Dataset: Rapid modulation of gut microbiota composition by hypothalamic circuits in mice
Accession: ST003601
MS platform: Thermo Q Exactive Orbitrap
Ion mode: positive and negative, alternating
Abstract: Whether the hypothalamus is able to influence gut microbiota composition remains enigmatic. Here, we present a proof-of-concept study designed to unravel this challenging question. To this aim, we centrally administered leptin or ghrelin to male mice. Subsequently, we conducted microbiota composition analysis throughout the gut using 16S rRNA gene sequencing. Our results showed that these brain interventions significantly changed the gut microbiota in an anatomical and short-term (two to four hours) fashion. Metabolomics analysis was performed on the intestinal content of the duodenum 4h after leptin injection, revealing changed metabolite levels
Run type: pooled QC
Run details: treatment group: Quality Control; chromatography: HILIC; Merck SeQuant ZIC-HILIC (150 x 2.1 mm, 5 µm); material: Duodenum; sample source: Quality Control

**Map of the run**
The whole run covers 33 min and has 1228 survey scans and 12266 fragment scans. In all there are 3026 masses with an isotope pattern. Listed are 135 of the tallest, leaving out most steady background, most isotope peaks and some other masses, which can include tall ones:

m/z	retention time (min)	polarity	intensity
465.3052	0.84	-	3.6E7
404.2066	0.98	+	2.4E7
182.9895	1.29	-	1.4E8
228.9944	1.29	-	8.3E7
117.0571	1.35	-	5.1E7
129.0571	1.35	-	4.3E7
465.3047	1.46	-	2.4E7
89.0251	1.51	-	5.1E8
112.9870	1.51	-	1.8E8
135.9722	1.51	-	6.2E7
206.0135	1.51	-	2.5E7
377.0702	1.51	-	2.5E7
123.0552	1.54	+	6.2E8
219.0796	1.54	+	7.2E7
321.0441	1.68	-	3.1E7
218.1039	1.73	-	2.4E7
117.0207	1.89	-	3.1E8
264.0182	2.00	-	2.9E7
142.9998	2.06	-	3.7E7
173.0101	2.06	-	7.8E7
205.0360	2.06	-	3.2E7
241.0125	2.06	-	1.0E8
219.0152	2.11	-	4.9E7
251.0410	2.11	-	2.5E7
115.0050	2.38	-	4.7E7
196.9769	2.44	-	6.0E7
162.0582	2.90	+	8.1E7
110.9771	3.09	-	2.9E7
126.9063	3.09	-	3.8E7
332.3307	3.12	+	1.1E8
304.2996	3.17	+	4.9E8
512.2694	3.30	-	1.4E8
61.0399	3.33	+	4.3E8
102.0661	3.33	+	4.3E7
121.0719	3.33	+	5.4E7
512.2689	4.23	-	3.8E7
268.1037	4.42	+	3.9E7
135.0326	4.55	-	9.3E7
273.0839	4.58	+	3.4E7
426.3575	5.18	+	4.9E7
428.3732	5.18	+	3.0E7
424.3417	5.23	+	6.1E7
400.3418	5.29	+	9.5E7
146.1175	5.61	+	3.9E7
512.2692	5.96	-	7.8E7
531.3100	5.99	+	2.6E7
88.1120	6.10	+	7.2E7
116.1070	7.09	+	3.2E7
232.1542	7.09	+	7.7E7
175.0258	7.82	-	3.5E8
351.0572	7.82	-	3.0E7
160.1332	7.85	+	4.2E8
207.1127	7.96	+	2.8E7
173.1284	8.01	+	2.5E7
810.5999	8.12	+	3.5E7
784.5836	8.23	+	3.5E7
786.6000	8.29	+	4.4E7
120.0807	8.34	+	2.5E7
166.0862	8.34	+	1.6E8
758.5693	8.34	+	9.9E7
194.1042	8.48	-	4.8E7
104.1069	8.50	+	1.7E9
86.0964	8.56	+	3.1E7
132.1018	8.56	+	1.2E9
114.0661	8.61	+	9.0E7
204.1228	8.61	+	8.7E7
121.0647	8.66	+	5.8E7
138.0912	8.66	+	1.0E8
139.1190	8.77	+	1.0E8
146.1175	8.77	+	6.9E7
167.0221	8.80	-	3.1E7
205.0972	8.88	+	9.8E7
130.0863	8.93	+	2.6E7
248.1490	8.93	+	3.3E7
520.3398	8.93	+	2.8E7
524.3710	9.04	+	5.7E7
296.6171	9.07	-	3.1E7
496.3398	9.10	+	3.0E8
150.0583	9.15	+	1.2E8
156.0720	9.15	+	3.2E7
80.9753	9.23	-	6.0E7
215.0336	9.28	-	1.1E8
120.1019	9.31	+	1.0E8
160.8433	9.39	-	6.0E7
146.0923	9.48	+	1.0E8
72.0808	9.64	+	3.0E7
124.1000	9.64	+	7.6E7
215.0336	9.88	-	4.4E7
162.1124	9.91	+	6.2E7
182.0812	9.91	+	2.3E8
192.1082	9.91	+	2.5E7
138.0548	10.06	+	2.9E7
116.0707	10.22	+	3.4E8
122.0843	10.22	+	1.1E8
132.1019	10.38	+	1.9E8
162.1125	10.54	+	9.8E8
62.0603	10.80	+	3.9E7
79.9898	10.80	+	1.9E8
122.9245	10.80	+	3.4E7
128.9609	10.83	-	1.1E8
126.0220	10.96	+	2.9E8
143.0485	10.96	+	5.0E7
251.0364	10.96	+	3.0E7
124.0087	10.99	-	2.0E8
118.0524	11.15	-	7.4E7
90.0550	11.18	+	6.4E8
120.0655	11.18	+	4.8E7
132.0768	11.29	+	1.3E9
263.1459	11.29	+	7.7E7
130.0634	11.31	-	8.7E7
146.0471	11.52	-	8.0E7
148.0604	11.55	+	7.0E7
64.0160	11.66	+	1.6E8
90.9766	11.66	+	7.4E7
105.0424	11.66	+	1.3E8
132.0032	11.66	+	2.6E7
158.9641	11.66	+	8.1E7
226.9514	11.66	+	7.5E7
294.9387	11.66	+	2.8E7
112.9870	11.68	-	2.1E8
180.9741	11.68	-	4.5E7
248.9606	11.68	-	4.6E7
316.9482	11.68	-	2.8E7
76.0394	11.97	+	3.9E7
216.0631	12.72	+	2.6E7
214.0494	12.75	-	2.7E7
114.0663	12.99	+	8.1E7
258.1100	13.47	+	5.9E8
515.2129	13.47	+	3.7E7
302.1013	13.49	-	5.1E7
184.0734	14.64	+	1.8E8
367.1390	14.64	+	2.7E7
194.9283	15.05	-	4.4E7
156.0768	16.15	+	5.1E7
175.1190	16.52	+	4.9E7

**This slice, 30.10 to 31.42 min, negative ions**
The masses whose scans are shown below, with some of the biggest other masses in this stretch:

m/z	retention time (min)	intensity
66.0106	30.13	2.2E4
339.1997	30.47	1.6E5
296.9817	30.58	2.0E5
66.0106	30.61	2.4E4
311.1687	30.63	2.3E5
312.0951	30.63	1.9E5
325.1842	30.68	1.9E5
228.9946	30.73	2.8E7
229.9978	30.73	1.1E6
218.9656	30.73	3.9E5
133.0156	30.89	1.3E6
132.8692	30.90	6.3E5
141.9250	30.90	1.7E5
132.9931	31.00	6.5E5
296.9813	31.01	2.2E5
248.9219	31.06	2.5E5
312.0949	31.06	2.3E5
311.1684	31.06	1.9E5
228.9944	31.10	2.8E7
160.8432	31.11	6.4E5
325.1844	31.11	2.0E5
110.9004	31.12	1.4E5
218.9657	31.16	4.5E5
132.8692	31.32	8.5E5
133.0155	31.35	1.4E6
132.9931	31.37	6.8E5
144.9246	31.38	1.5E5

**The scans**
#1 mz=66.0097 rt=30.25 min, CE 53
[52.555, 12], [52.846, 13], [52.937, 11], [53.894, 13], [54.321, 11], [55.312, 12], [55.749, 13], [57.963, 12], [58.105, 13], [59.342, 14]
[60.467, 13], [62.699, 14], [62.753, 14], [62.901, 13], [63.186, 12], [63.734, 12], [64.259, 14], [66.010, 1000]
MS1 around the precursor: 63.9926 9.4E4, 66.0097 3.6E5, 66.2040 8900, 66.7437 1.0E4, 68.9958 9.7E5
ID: Reads as inorganic or metal-containing ion.

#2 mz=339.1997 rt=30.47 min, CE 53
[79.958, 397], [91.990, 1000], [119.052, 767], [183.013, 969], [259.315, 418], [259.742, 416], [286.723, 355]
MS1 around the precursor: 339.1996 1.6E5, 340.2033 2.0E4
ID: Best ion formula, uncertain: C19H31O3S-.
Peak formulas, by exact mass: 183.013 = C8H7O3S-

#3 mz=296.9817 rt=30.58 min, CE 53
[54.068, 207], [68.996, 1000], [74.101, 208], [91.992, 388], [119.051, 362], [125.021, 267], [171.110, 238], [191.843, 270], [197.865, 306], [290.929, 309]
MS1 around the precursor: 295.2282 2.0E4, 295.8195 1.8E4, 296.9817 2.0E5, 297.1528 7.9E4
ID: Best ion formula, uncertain: C5H4F6NaO6-. This ion alone may not settle the call. Some main peaks are unassigned, so the spectrum may be mixed.

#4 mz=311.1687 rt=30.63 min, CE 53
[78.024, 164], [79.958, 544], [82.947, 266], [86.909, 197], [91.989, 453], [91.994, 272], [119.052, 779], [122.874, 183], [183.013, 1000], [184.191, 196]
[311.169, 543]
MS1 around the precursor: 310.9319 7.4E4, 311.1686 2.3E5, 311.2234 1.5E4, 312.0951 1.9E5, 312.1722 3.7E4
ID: Ion formula C17H27O3S-; adduct and structure open. This scan alone may not settle the call.

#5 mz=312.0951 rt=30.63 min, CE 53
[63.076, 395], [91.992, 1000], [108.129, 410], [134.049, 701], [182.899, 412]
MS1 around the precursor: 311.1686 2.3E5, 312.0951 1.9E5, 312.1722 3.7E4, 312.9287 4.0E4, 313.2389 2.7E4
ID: Best ion formula, uncertain: C11H14N5O6-. This scan alone may not settle the call. Some main peaks are unassigned, so the spectrum may be mixed.

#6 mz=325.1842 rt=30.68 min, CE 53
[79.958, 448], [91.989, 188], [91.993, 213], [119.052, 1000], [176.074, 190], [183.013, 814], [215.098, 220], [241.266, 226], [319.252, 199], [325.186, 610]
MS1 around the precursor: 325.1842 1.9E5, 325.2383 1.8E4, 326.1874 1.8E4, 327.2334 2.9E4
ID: Best ion formula, uncertain: C18H29O3S-. This scan alone may not settle the call.

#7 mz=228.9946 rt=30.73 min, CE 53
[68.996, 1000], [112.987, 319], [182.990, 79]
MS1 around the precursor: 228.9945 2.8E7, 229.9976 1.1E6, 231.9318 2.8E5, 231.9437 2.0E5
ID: Best ion formula, uncertain: C4H3F6O4-.
Peak formulas, by exact mass: 68.996 = CF3-; 182.990 = C3HF6O2- (loss of CH2O2)

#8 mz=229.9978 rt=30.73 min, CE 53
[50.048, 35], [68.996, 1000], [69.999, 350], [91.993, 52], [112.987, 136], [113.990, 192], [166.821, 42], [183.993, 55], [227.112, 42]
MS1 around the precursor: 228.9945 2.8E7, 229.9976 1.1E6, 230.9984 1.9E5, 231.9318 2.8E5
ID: Best ion formula, uncertain: C4H3F6O4-. What was isolated is the M+1 isotope of that ion.

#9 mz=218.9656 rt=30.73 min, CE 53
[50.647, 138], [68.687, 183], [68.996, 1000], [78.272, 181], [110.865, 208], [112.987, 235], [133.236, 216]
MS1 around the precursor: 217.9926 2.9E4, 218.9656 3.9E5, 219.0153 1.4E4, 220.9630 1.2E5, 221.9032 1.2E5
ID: Best ion formula, uncertain: C3H2ClF6O2-. This scan alone may not settle the call.

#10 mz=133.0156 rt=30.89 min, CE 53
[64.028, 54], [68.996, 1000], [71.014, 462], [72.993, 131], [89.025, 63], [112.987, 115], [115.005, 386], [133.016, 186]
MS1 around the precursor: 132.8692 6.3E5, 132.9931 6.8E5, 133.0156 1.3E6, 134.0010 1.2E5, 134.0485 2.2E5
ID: Best ion formula, uncertain: C5HN4O-. This scan alone may not settle the call. The spectrum may be mixed.

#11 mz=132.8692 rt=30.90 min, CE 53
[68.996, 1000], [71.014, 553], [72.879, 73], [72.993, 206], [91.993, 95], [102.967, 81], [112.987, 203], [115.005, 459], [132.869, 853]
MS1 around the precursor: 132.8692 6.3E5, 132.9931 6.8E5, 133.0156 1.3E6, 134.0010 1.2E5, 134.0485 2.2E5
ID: Not annotated. The spectrum may be mixed.

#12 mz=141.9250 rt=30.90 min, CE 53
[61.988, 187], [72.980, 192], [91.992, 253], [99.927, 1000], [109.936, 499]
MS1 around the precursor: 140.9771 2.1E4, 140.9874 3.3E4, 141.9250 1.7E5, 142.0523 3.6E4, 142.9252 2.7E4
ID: Reads as inorganic or metal-containing ion. This scan alone may not settle the call.

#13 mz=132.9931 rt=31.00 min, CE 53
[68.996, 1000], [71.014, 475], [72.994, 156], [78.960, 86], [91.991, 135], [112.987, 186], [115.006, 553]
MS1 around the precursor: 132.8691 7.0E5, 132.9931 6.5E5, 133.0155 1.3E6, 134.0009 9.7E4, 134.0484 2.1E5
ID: Low-mass fragments fit 71.014 C3H3O2-. The spectrum may be mixed.

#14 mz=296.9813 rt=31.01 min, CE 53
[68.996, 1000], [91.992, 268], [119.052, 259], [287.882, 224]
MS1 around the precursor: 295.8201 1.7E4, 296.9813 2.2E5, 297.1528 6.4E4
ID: Best ion formula, uncertain: C5H4F6NaO6-. This ion alone may not settle the call.

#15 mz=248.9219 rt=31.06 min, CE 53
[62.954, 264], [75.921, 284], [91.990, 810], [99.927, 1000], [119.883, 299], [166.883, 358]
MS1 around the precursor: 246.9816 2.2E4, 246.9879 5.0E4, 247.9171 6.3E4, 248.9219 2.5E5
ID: Reads as inorganic or metal-containing ion.

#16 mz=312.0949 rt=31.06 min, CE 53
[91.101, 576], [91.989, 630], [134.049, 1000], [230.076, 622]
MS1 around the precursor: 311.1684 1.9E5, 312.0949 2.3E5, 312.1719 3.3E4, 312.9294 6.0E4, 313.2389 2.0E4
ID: Tentatively Adenosine, Nc1ncnc2c1ncn2C1OC(CO)C(O)C1O or a related isomer (C10H13N5O4, [M+HCOO]-). Some main peaks are unassigned, so the spectrum may be mixed.

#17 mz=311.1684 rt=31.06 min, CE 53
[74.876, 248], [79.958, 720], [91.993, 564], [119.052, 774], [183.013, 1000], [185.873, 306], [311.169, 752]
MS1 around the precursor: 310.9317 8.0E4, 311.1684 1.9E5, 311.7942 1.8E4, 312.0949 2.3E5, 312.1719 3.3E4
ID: Ion C17H27O3S-, likely [M-H]- of C17H28O3S; structure open. Likely class: Benzene and substituted derivatives.
Possible structures for C17H28O3S [M-H]- (probability): 4-undecan-3-ylbenzenesulfonic acid, CCCCCCCCC(CC)c1ccc(S(=O)(=O)O)cc1, p=0.10; C11-LAS, CCCCCCC(CCCC)c1ccc(S(=O)(=O)O)cc1, p=0.07; 4-undecan-6-ylbenzenesulfonic acid, CCCCCC(CCCCC)c1ccc(S(=O)(=O)O)cc1, p=0.05; 4-undecan-2-ylbenzenesulfonic acid, CCCCCCCCCC(C)c1ccc(S(=O)(=O)O)cc1, p=0.04; something else, p=0.74
Peak formulas, by exact mass: 183.013 = C8H7O3S-; 311.169 = precursor

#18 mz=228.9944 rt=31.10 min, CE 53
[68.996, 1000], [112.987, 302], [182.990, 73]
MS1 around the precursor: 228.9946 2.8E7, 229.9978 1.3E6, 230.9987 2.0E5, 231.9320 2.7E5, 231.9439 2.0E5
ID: Best ion formula, uncertain: C4H3F6O4-.
Peak formulas, by exact mass: 68.996 = CF3-; 182.990 = C3HF6O2- (loss of CH2O2)

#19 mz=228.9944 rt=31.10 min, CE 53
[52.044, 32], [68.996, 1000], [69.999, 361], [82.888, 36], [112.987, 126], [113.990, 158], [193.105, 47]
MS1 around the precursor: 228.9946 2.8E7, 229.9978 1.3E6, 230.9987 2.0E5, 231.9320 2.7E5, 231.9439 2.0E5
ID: Ion formula C4H3F6O4-; adduct and structure open. This scan alone may not settle the call.
Peak formulas, by exact mass: 68.996 = CF3-

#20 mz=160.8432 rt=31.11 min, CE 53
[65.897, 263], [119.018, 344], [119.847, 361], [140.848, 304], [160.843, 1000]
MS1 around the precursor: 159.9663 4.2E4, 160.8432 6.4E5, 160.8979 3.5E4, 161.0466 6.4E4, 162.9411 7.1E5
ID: Reads as inorganic or metal-containing ion.

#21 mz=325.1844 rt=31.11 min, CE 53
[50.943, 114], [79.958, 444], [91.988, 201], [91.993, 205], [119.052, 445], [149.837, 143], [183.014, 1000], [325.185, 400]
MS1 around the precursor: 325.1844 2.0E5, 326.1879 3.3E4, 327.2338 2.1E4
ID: Ion formula C18H29O3S-; adduct and structure open. This scan alone may not settle the call.

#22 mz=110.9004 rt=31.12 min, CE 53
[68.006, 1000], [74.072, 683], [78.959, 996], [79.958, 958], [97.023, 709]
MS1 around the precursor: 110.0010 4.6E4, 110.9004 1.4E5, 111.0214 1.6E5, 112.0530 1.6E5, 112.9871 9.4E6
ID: Reads as inorganic or metal-containing ion. This scan alone may not settle the call. The spectrum may be mixed.

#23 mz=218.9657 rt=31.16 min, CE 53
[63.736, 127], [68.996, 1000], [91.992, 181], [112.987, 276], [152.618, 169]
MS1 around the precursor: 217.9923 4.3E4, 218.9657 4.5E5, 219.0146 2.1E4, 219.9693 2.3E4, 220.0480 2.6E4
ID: Tentatively 1,1,1,3,3,3-hexafluoropropane-2,2-diol, OC(O)(C(F)(F)F)C(F)(F)F or a related isomer (C3H2F6O2, [M+Cl]-).
Possible structures for C3H2F6O2 [M+Cl]- (probability): 1,1,1,3,3,3-hexafluoropropane-2,2-diol, OC(O)(C(F)(F)F)C(F)(F)F, p=0.48; something else, p=0.52
Peak formulas, by exact mass: 68.996 = CF3-

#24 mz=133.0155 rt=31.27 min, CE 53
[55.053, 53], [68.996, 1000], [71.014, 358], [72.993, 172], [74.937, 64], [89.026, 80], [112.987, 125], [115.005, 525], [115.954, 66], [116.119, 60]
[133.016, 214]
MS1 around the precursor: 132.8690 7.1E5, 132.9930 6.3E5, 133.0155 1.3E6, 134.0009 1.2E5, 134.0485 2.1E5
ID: Best ion formula, uncertain: C5HN4O-. This scan alone may not settle the call. The spectrum may be mixed.

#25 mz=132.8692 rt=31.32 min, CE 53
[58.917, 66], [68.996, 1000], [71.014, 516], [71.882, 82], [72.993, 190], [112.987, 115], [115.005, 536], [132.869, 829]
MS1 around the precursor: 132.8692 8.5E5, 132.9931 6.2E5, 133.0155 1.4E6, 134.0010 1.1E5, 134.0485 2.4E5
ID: Unknown. The spectrum may be mixed.

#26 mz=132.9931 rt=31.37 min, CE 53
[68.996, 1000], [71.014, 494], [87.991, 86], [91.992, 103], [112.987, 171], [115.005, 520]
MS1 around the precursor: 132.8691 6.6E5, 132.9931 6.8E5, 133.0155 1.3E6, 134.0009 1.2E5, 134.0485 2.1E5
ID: Low-mass fragments fit 71.014 C3H3O2-. The spectrum may be mixed.

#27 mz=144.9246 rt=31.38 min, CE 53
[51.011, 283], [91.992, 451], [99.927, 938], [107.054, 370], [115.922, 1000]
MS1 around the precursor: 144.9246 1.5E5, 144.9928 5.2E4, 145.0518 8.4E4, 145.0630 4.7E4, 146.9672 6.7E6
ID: Reads as inorganic or metal-containing ion. This scan alone may not settle the call. The spectrum may be mixed.

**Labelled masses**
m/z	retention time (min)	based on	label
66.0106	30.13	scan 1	probably an inorganic or metal-containing ion
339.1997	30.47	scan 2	tentatively C19H31O3S-
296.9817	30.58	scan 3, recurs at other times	tentatively C5H4F6NaO6- (the spectrum may be mixed) (perhaps background, or a peak's tail)
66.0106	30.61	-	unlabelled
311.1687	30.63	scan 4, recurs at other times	probably C17H27O3S- (perhaps background, or a peak's tail)
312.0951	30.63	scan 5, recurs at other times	tentatively C11H14N5O6- (the spectrum may be mixed) (perhaps background, or a peak's tail)
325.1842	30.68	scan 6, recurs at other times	tentatively C18H29O3S- (perhaps background, or a peak's tail)
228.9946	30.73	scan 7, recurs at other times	tentatively C4H3F6O4- (perhaps background, or a peak's tail)
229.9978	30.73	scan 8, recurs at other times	perhaps an isotope peak of C4H3F6O4- (perhaps background, or a peak's tail)
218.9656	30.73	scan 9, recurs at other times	tentatively C3H2ClF6O2- (perhaps background, or a peak's tail)
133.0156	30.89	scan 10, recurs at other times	tentatively C5HN4O- (the spectrum may be mixed) (perhaps background, or a peak's tail)
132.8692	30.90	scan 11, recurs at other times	unlabelled (perhaps background, or a peak's tail)
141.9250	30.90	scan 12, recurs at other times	probably an inorganic or metal-containing ion (perhaps background, or a peak's tail)
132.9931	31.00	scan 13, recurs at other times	unlabelled (perhaps background, or a peak's tail)
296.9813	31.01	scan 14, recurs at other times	tentatively C5H4F6NaO6- (perhaps background, or a peak's tail)
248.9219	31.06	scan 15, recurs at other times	probably an inorganic or metal-containing ion (perhaps background, or a peak's tail)
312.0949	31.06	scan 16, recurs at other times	tentatively Adenosine or an isomer, C10H13N5O4 [M+HCOO]- (the spectrum may be mixed) (perhaps background, or a peak's tail)
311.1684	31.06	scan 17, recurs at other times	probably C17H28O3S [M-H]- (perhaps background, or a peak's tail)
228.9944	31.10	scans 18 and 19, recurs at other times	tentatively C4H3F6O4- (perhaps background, or a peak's tail)
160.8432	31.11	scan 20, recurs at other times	probably an inorganic or metal-containing ion (perhaps background, or a peak's tail)
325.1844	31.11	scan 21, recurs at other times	probably C18H29O3S- (perhaps background, or a peak's tail)
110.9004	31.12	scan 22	probably an inorganic or metal-containing ion
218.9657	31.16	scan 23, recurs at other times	tentatively 1,1,1,3,3,3-hexafluoropropane-2,2-diol or an isomer, C3H2F6O2 [M+Cl]-, usually a lab contaminant (perhaps background, or a peak's tail)
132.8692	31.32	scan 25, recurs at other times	unlabelled (perhaps background, or a peak's tail)
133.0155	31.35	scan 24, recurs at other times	tentatively C5HN4O- (the spectrum may be mixed) (perhaps background, or a peak's tail)
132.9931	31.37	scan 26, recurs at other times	unlabelled (perhaps background, or a peak's tail)
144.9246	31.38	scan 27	probably an inorganic or metal-containing ion